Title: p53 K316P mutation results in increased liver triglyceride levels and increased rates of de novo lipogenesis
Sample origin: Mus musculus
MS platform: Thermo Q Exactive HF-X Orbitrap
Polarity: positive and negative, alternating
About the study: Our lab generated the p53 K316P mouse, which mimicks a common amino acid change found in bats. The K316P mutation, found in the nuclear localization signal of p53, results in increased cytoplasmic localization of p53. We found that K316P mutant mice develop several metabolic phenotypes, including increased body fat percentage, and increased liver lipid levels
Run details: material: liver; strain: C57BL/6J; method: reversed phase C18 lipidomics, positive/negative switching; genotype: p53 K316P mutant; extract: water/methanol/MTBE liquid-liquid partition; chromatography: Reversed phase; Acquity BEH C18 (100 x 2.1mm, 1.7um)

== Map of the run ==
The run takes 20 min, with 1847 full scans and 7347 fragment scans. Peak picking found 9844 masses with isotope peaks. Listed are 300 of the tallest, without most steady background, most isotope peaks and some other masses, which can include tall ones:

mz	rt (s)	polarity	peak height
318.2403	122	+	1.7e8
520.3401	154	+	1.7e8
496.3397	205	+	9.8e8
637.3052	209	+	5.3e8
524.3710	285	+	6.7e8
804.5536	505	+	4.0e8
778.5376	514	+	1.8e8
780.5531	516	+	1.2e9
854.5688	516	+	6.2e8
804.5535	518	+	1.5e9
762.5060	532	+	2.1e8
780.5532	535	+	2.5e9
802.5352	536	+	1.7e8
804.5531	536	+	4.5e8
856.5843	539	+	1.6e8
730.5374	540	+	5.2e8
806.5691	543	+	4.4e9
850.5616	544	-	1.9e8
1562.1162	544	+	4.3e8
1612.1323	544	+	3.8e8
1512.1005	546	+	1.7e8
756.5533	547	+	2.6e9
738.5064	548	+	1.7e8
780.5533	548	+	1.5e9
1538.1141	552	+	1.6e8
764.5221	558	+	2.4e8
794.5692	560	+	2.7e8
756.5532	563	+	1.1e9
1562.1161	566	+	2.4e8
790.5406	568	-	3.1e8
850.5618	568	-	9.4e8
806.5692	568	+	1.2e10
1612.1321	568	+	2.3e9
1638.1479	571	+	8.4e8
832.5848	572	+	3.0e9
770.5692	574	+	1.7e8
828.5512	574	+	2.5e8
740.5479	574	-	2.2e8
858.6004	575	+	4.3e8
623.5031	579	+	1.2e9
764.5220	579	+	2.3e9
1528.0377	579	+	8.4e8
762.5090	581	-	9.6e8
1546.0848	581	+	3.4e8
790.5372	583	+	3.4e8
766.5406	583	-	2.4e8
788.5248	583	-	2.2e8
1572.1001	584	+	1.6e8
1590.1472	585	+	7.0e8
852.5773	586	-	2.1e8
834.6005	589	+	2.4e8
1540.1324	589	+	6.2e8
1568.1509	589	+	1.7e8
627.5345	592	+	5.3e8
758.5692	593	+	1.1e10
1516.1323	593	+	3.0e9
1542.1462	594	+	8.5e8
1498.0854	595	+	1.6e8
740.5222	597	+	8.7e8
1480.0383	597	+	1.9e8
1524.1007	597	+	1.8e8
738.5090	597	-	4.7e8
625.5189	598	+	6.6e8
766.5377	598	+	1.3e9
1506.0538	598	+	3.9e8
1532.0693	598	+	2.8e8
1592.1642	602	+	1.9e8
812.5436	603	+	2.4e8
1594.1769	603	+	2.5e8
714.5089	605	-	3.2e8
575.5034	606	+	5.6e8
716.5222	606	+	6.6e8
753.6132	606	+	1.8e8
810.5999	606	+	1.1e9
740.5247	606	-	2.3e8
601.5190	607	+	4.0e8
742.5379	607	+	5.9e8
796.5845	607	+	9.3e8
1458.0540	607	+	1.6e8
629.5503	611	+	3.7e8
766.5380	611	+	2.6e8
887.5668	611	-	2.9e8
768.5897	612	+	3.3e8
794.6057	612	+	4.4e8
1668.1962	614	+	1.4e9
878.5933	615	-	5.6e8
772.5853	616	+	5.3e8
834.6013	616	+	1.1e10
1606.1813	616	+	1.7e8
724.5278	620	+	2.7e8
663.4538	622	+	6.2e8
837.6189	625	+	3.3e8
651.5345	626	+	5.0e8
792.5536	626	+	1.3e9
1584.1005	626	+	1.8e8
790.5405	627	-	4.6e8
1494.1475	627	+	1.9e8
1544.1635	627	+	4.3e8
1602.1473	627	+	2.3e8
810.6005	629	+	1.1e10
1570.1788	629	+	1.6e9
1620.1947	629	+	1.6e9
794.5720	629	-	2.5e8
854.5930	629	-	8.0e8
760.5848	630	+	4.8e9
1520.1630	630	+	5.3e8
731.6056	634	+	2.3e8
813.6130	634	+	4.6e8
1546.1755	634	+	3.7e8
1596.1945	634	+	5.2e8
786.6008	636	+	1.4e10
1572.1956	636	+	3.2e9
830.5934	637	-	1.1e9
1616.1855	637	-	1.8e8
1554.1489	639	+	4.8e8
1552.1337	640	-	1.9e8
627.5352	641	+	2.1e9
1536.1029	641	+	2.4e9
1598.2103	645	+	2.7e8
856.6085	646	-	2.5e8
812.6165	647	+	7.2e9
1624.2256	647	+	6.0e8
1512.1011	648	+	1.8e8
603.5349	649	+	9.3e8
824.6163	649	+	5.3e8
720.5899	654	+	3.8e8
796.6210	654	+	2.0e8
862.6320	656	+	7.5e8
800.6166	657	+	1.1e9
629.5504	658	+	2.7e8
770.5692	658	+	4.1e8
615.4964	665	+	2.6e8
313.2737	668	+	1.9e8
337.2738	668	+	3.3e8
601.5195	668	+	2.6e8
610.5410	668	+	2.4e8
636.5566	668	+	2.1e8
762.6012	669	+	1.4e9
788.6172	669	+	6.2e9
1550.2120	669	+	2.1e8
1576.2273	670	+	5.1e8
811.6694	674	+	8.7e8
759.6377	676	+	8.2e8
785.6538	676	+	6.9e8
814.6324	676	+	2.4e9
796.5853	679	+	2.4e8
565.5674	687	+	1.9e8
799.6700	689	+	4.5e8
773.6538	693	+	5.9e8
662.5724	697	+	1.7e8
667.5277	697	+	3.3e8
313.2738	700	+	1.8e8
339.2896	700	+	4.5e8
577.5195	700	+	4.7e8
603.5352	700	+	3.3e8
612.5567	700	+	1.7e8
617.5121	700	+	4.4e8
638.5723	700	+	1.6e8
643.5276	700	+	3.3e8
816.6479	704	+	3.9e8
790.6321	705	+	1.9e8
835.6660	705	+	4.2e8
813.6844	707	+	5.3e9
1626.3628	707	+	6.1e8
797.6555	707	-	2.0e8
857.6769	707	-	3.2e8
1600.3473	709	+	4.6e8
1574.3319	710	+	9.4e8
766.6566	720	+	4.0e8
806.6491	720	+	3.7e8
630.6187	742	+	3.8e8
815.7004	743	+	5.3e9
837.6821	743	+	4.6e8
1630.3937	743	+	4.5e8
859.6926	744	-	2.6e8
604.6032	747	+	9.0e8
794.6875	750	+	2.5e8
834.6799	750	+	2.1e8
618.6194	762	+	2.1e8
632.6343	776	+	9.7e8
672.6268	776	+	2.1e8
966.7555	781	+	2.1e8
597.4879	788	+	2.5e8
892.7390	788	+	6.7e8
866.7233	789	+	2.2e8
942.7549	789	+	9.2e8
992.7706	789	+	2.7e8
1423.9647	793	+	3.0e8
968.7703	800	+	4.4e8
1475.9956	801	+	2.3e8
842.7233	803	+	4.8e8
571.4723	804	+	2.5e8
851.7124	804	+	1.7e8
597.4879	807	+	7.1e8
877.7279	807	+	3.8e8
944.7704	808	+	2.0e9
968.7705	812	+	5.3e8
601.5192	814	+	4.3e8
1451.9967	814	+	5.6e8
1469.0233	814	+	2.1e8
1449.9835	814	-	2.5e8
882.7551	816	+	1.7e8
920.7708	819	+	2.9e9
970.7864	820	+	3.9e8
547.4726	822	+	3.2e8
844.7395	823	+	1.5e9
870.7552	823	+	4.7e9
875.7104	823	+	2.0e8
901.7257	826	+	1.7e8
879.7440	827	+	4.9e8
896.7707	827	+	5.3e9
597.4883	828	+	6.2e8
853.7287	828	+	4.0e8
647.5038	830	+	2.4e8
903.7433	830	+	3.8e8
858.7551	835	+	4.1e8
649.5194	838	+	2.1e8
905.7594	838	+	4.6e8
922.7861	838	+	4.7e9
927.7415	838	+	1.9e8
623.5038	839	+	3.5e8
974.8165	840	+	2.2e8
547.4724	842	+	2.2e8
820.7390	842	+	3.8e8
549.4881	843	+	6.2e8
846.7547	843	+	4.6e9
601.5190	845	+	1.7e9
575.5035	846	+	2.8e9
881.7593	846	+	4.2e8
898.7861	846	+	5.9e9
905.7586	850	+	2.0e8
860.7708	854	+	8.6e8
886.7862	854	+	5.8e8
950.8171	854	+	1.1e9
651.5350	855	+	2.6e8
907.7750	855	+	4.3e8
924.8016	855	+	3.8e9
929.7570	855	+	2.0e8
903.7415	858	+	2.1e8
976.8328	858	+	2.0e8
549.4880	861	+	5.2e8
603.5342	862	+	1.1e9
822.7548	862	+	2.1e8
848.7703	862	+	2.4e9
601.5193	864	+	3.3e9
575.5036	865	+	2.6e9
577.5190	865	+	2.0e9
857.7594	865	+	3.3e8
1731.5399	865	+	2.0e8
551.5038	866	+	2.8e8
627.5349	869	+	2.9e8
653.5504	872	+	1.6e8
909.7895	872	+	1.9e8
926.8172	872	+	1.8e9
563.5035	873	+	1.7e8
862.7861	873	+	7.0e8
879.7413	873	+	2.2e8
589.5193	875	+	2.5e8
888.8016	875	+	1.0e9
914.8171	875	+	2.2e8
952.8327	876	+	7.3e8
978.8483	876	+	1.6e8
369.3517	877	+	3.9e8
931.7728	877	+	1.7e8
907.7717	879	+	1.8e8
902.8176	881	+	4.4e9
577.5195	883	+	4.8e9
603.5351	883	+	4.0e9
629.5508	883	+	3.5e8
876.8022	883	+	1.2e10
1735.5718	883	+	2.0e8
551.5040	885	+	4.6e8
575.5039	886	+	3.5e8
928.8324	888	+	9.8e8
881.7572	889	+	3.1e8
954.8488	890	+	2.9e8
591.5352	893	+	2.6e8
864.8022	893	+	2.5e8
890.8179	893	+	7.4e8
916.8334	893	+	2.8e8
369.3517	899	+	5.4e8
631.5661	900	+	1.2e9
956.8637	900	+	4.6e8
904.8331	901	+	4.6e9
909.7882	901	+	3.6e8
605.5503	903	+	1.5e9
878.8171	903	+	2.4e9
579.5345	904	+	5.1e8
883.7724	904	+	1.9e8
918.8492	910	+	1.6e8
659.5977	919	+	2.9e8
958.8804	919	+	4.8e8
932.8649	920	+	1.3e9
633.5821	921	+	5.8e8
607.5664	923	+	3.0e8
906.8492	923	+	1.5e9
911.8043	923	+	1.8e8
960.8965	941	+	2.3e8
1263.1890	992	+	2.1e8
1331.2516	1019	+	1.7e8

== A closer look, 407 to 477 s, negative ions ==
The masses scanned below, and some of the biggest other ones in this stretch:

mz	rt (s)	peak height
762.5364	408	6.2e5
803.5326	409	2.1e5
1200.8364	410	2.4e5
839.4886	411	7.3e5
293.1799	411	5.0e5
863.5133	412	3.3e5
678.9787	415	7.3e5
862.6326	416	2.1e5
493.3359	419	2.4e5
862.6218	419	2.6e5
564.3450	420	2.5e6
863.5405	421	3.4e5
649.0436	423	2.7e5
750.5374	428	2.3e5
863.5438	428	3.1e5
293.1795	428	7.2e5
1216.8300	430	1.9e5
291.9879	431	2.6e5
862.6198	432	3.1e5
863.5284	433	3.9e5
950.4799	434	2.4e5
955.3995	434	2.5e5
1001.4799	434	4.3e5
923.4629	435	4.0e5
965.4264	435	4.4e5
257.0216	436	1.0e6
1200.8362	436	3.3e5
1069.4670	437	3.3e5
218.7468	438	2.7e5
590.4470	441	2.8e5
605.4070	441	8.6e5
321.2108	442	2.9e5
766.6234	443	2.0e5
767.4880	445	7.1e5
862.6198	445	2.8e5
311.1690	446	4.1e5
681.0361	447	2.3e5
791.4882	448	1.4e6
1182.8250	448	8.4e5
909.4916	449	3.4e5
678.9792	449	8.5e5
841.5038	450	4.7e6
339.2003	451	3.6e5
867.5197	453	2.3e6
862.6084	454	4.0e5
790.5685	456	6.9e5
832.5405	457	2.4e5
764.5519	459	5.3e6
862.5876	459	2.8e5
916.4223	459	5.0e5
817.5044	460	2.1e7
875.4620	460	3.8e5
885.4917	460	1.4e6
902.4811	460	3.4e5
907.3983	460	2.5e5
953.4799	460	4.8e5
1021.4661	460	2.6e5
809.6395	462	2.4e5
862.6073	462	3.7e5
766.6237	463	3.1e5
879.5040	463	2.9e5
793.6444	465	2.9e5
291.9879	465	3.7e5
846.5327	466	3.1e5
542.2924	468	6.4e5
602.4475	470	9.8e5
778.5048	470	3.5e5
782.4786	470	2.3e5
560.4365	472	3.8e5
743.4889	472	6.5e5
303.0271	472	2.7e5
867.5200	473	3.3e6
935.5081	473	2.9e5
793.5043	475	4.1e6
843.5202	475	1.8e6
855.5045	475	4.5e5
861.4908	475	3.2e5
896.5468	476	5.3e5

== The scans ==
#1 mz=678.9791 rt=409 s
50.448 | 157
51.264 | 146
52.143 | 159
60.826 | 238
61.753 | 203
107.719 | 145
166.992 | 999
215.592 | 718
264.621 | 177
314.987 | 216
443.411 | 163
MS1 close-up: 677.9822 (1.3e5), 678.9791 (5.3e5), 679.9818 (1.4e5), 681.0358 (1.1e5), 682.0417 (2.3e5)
Reads as inorganic or metal-containing ion. A better scan would help confirm this.

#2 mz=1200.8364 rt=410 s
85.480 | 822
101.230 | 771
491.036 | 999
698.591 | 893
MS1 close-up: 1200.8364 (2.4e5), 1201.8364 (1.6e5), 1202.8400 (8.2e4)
Likely formula C62H111N11O12 ([M-H]-, ion C62H110N11O12-). A better scan would help confirm this.

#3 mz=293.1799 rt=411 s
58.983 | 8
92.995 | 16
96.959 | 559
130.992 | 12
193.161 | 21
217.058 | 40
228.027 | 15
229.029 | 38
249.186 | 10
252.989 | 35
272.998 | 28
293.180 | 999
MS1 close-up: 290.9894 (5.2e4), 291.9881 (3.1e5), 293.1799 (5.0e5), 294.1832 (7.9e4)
Likely formula C14H30O4S ([M-H]-, ion C14H29O4S-).

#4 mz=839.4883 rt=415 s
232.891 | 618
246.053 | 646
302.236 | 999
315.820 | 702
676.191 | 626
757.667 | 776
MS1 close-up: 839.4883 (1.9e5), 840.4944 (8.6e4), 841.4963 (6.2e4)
Ion formula C48H72O10P-; adduct and structure open. A better scan would help confirm this. Some main peaks are unassigned, so the spectrum may be mixed.

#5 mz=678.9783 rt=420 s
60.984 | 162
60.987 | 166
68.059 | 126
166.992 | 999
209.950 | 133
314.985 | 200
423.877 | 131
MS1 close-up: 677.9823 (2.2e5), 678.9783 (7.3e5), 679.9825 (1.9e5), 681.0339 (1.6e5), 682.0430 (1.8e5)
Reads as inorganic or metal-containing ion. A better scan would help confirm this.

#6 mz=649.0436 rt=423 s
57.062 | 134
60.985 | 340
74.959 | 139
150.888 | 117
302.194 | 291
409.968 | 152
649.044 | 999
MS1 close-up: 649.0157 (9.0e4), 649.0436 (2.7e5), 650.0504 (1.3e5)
Reads as inorganic or metal-containing ion.

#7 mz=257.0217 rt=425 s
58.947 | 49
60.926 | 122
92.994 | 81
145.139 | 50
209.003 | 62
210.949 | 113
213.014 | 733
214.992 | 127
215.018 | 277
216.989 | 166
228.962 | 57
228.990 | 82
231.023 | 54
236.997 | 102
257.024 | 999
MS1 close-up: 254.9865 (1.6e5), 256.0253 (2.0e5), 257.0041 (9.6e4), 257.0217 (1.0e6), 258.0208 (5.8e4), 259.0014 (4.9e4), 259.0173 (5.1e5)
Probably not a sample metabolite as such: nickel adduct ion, NiC6H16N2O3Cl-. A better scan would help confirm this.

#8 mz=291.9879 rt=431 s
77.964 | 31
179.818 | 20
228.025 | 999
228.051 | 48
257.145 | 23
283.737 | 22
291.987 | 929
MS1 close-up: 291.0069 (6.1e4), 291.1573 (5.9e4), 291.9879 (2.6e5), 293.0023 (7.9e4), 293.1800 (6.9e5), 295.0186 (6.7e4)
Likely formula C8H5F6NO2S ([M-H]-, ion C8H4F6NO2S-). Likely class: Benzene and substituted derivatives.
Structure candidates for C8H5F6NO2S [M-H]-, most likely first:
  3,5-bis(trifluoromethyl)benzenesulfonamide, NS(=O)(=O)c1cc(C(F)(F)F)cc(C(F)(F)F)c1: 0.16
  2,5-bis(trifluoromethyl)benzenesulfonamide, NS(=O)(=O)c1cc(C(F)(F)F)ccc1C(F)(F)F: 0.06
  2,4-bis(trifluoromethyl)benzenesulfonamide, NS(=O)(=O)c1ccc(C(F)(F)F)cc1C(F)(F)F: 0.04
  something else: 0.74

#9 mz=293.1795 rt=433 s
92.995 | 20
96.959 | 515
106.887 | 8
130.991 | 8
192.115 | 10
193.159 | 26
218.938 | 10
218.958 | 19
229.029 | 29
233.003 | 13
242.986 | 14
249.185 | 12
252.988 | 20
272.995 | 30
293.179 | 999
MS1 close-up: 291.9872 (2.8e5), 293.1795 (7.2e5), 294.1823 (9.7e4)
Likely formula C14H30O4S ([M-H]-, ion C14H29O4S-).

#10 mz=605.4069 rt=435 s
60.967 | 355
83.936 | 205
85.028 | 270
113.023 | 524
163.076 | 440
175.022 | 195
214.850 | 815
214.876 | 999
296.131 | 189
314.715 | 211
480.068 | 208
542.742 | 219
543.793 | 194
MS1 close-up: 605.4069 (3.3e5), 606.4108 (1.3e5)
Tentative composition C35H57O8-. Some main peaks are unassigned, so the spectrum may be mixed.

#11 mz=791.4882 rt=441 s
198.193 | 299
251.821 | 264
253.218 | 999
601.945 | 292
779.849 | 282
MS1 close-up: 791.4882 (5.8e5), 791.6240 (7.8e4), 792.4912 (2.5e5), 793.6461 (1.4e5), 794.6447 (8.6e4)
Tentative composition C44H72O10P-.

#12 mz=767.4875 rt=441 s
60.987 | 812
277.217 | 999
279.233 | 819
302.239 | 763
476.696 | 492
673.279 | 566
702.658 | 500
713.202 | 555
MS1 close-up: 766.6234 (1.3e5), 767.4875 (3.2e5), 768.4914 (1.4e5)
Likely formula C42H73O10P ([M-H]-, ion C42H72O10P-). Some main peaks are unassigned, so the spectrum may be mixed.

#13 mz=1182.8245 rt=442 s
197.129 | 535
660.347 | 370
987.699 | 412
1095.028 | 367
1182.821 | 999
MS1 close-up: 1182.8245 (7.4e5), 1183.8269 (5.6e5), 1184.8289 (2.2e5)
Tentative composition C62H108N11O11-. Another ion of the same compound would help confirm this.

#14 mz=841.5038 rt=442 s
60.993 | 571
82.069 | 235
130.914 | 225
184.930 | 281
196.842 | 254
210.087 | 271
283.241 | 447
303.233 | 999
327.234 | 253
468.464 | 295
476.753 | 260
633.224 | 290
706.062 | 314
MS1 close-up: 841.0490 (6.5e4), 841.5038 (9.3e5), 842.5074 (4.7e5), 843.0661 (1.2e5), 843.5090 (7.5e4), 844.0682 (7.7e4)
Tentative composition C48H74O10P-.

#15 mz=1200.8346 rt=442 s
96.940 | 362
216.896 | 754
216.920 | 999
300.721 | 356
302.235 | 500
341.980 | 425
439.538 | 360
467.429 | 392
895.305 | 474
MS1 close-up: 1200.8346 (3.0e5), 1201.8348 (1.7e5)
Tentative composition C62H110N11O12-. Some main peaks are unassigned, so the spectrum may be mixed.

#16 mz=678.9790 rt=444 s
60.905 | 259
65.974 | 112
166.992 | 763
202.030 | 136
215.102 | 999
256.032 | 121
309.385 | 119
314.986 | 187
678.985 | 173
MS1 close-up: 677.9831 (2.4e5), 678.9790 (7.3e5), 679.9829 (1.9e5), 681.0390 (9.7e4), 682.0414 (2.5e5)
Reads as inorganic or metal-containing ion. A better scan would help confirm this.

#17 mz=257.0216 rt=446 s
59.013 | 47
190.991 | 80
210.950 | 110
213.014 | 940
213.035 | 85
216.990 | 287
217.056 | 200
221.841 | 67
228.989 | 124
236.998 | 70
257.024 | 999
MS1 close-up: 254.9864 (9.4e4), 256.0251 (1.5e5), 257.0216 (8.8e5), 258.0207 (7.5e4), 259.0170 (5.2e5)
Probably not a sample metabolite as such: nickel adduct ion, NiC6H16N2O3Cl-. A better scan would help confirm this.

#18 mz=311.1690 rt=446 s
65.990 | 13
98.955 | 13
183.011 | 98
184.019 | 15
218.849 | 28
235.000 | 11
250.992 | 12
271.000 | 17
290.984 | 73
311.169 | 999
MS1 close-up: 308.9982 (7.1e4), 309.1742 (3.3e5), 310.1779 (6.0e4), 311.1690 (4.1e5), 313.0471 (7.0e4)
Likely formula C17H28O3S ([M-H]-, ion C17H27O3S-).

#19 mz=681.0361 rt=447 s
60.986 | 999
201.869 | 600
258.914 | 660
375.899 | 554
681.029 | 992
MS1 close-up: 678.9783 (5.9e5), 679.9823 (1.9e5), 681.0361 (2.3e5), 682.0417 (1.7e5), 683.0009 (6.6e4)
Reads as inorganic or metal-containing ion.

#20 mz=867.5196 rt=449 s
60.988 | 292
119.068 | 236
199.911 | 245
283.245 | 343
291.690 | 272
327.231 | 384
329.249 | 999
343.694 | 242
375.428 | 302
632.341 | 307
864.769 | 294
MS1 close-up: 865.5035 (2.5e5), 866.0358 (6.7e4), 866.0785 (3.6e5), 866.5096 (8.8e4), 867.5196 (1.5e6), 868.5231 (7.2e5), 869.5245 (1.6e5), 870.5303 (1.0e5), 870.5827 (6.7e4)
Fragment formulas: 329.249 C22H33O2-, 327.231 C15H36O5P-, 283.245 C21H31-. Tentative composition C50H76O10P-.

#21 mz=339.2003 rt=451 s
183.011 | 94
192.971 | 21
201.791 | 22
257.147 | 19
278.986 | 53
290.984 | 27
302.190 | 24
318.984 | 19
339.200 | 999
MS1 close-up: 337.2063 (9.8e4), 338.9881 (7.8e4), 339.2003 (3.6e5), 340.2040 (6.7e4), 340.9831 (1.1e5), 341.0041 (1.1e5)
Likely formula C19H32O3S ([M-H]-, ion C19H31O3S-).

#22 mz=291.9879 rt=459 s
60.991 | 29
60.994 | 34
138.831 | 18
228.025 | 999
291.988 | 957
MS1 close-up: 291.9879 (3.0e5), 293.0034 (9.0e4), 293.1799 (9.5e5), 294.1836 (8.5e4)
Likely formula C8H5F6NO2S ([M-H]-, ion C8H4F6NO2S-). Likely class: Benzene and substituted derivatives.

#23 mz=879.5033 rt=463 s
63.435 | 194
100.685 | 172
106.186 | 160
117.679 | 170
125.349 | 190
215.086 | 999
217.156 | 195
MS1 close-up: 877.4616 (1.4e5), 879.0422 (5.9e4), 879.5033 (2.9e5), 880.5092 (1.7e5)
Tentative composition C47H76O13P-. A better scan would help confirm this. Some main peaks are unassigned, so the spectrum may be mixed.

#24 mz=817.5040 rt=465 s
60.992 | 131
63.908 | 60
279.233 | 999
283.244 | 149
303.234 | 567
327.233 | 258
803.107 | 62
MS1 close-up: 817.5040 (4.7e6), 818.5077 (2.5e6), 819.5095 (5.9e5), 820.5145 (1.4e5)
Likely formula C46H75O10P ([M-H]-, ion C46H74O10P-). Likely class: Glycerophospholipids.

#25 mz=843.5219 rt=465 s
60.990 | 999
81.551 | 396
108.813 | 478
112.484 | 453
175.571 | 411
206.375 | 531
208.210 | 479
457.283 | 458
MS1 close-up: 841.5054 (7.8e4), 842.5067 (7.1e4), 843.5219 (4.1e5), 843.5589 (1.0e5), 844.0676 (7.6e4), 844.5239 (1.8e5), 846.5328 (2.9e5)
Ion formula C48H76O10P-; adduct and structure open. A better scan would help confirm this. Some main peaks are unassigned, so the spectrum may be mixed.

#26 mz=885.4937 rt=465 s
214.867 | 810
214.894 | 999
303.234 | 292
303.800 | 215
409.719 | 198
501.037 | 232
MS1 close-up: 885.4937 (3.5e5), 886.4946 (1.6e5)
Appears at about the same time as scan 24, and the two masses fit one molecule, C46H75O10P, as [M-H]- there and [M-H+HCOONa]- here. The ion is then C47H75NaO12P-.

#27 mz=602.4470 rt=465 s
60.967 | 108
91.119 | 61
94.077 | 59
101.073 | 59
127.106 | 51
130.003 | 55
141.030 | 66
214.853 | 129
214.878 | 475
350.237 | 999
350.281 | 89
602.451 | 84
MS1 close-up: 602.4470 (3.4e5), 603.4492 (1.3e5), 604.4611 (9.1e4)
Likely formula C33H65NO6S ([M-H]-, ion C33H64NO6S-). Likely class: Fatty Acyls. A better scan would help confirm this.

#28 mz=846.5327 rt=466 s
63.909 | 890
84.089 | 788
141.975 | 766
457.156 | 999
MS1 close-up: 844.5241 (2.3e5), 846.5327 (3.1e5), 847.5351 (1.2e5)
Tentative composition C47H77NO10P-. A better scan would help confirm this.

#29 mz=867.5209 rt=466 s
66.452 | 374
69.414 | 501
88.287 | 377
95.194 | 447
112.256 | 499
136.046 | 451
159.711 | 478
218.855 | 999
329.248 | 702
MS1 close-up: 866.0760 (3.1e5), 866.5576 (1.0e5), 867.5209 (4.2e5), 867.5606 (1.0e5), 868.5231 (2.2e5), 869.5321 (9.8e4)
Ion formula C50H76O10P-; adduct and structure open. A better scan would help confirm this. Some main peaks are unassigned, so the spectrum may be mixed.

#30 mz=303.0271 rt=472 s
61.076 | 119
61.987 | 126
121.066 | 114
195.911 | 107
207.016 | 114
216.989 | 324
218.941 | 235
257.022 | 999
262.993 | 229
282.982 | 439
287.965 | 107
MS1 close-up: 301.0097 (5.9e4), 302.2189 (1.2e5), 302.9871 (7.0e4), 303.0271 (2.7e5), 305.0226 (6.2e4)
Reads as inorganic or metal-containing ion.

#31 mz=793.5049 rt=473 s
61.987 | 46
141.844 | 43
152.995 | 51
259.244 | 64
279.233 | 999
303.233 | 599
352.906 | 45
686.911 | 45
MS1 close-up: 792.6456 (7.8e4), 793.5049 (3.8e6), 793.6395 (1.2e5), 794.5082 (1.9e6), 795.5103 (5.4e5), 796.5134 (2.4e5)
Likely formula C44H75O10P ([M-H]-, ion C44H74O10P-). Likely class: Glycerophospholipids.

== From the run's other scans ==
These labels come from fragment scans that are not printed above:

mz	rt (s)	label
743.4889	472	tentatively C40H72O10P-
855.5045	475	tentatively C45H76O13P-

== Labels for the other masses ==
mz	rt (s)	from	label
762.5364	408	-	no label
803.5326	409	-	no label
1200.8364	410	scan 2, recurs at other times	probably C62H111N11O12 [M-H]- (perhaps background, or a peak's tail)
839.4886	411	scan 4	probably C48H72O10P- (the spectrum may be mixed)
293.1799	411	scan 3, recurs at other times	probably C14H30O4S [M-H]- (perhaps background, or a peak's tail)
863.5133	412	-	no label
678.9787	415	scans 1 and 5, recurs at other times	probably an inorganic or metal-containing ion (perhaps background, or a peak's tail)
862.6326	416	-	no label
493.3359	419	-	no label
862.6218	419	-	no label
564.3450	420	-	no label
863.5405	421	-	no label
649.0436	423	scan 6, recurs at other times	probably an inorganic or metal-containing ion (perhaps background, or a peak's tail)
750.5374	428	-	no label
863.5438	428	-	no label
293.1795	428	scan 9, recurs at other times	probably C14H30O4S [M-H]- (perhaps background, or a peak's tail)
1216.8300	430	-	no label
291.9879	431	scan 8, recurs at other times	probably C8H5F6NO2S [M-H]- (perhaps background, or a peak's tail)
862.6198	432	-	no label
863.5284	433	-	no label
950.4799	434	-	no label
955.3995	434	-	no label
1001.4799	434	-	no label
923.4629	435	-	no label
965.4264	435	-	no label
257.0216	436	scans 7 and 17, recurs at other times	probably a nickel adduct ion (perhaps background, or a peak's tail)
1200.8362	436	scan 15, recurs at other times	tentatively C62H110N11O12- (the spectrum may be mixed) (perhaps background, or a peak's tail)
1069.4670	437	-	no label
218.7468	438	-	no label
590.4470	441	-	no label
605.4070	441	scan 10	tentatively C35H57O8- (the spectrum may be mixed)
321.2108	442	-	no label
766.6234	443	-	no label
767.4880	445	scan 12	probably C42H73O10P [M-H]- (the spectrum may be mixed)
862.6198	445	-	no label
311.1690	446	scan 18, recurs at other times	probably C17H28O3S [M-H]- (perhaps background, or a peak's tail)
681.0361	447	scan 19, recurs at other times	probably an inorganic or metal-containing ion (perhaps background, or a peak's tail)
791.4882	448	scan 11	tentatively C44H72O10P-
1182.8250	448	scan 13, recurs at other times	tentatively C62H108N11O11- (perhaps background, or a peak's tail)
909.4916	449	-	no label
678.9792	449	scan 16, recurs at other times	probably an inorganic or metal-containing ion (perhaps background, or a peak's tail)
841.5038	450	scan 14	tentatively C48H74O10P-
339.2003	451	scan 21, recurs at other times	probably C19H32O3S [M-H]- (perhaps background, or a peak's tail)
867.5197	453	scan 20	tentatively C50H76O10P-
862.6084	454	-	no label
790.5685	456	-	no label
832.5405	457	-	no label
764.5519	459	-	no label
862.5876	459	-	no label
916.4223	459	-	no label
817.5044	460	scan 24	probably C46H75O10P [M-H]-
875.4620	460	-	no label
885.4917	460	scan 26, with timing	probably [M-H+HCOONa]- of the molecule that gives 817.5044 (C46H75O10P)
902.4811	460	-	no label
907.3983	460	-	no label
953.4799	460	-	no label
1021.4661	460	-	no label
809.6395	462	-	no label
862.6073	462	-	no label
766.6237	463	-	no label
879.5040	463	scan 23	tentatively C47H76O13P- (the spectrum may be mixed)
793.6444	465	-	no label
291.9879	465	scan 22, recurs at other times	probably C8H5F6NO2S [M-H]- (perhaps background, or a peak's tail)
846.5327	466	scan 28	tentatively C47H77NO10P-
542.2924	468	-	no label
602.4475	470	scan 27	probably C33H65NO6S [M-H]-
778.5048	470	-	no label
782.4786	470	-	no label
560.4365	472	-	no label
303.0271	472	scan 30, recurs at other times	probably an inorganic or metal-containing ion (perhaps background, or a peak's tail)
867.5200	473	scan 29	probably C50H76O10P- (the spectrum may be mixed)
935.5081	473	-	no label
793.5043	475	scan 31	probably C44H75O10P [M-H]-
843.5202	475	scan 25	probably C48H76O10P- (the spectrum may be mixed)
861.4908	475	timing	probably [M-H+HCOONa]- of the molecule that gives 793.5043 (C44H75O10P)
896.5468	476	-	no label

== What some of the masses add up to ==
- At 460 s, 2 masses probably come from one molecule, C46H75O10P: 817.5044 [M-H]- and 885.4917 [M-H+HCOONa]-.
- At 475 s, 2 masses probably come from one molecule, C44H75O10P: 793.5043 [M-H]- and 861.4908 [M-H+HCOONa]-.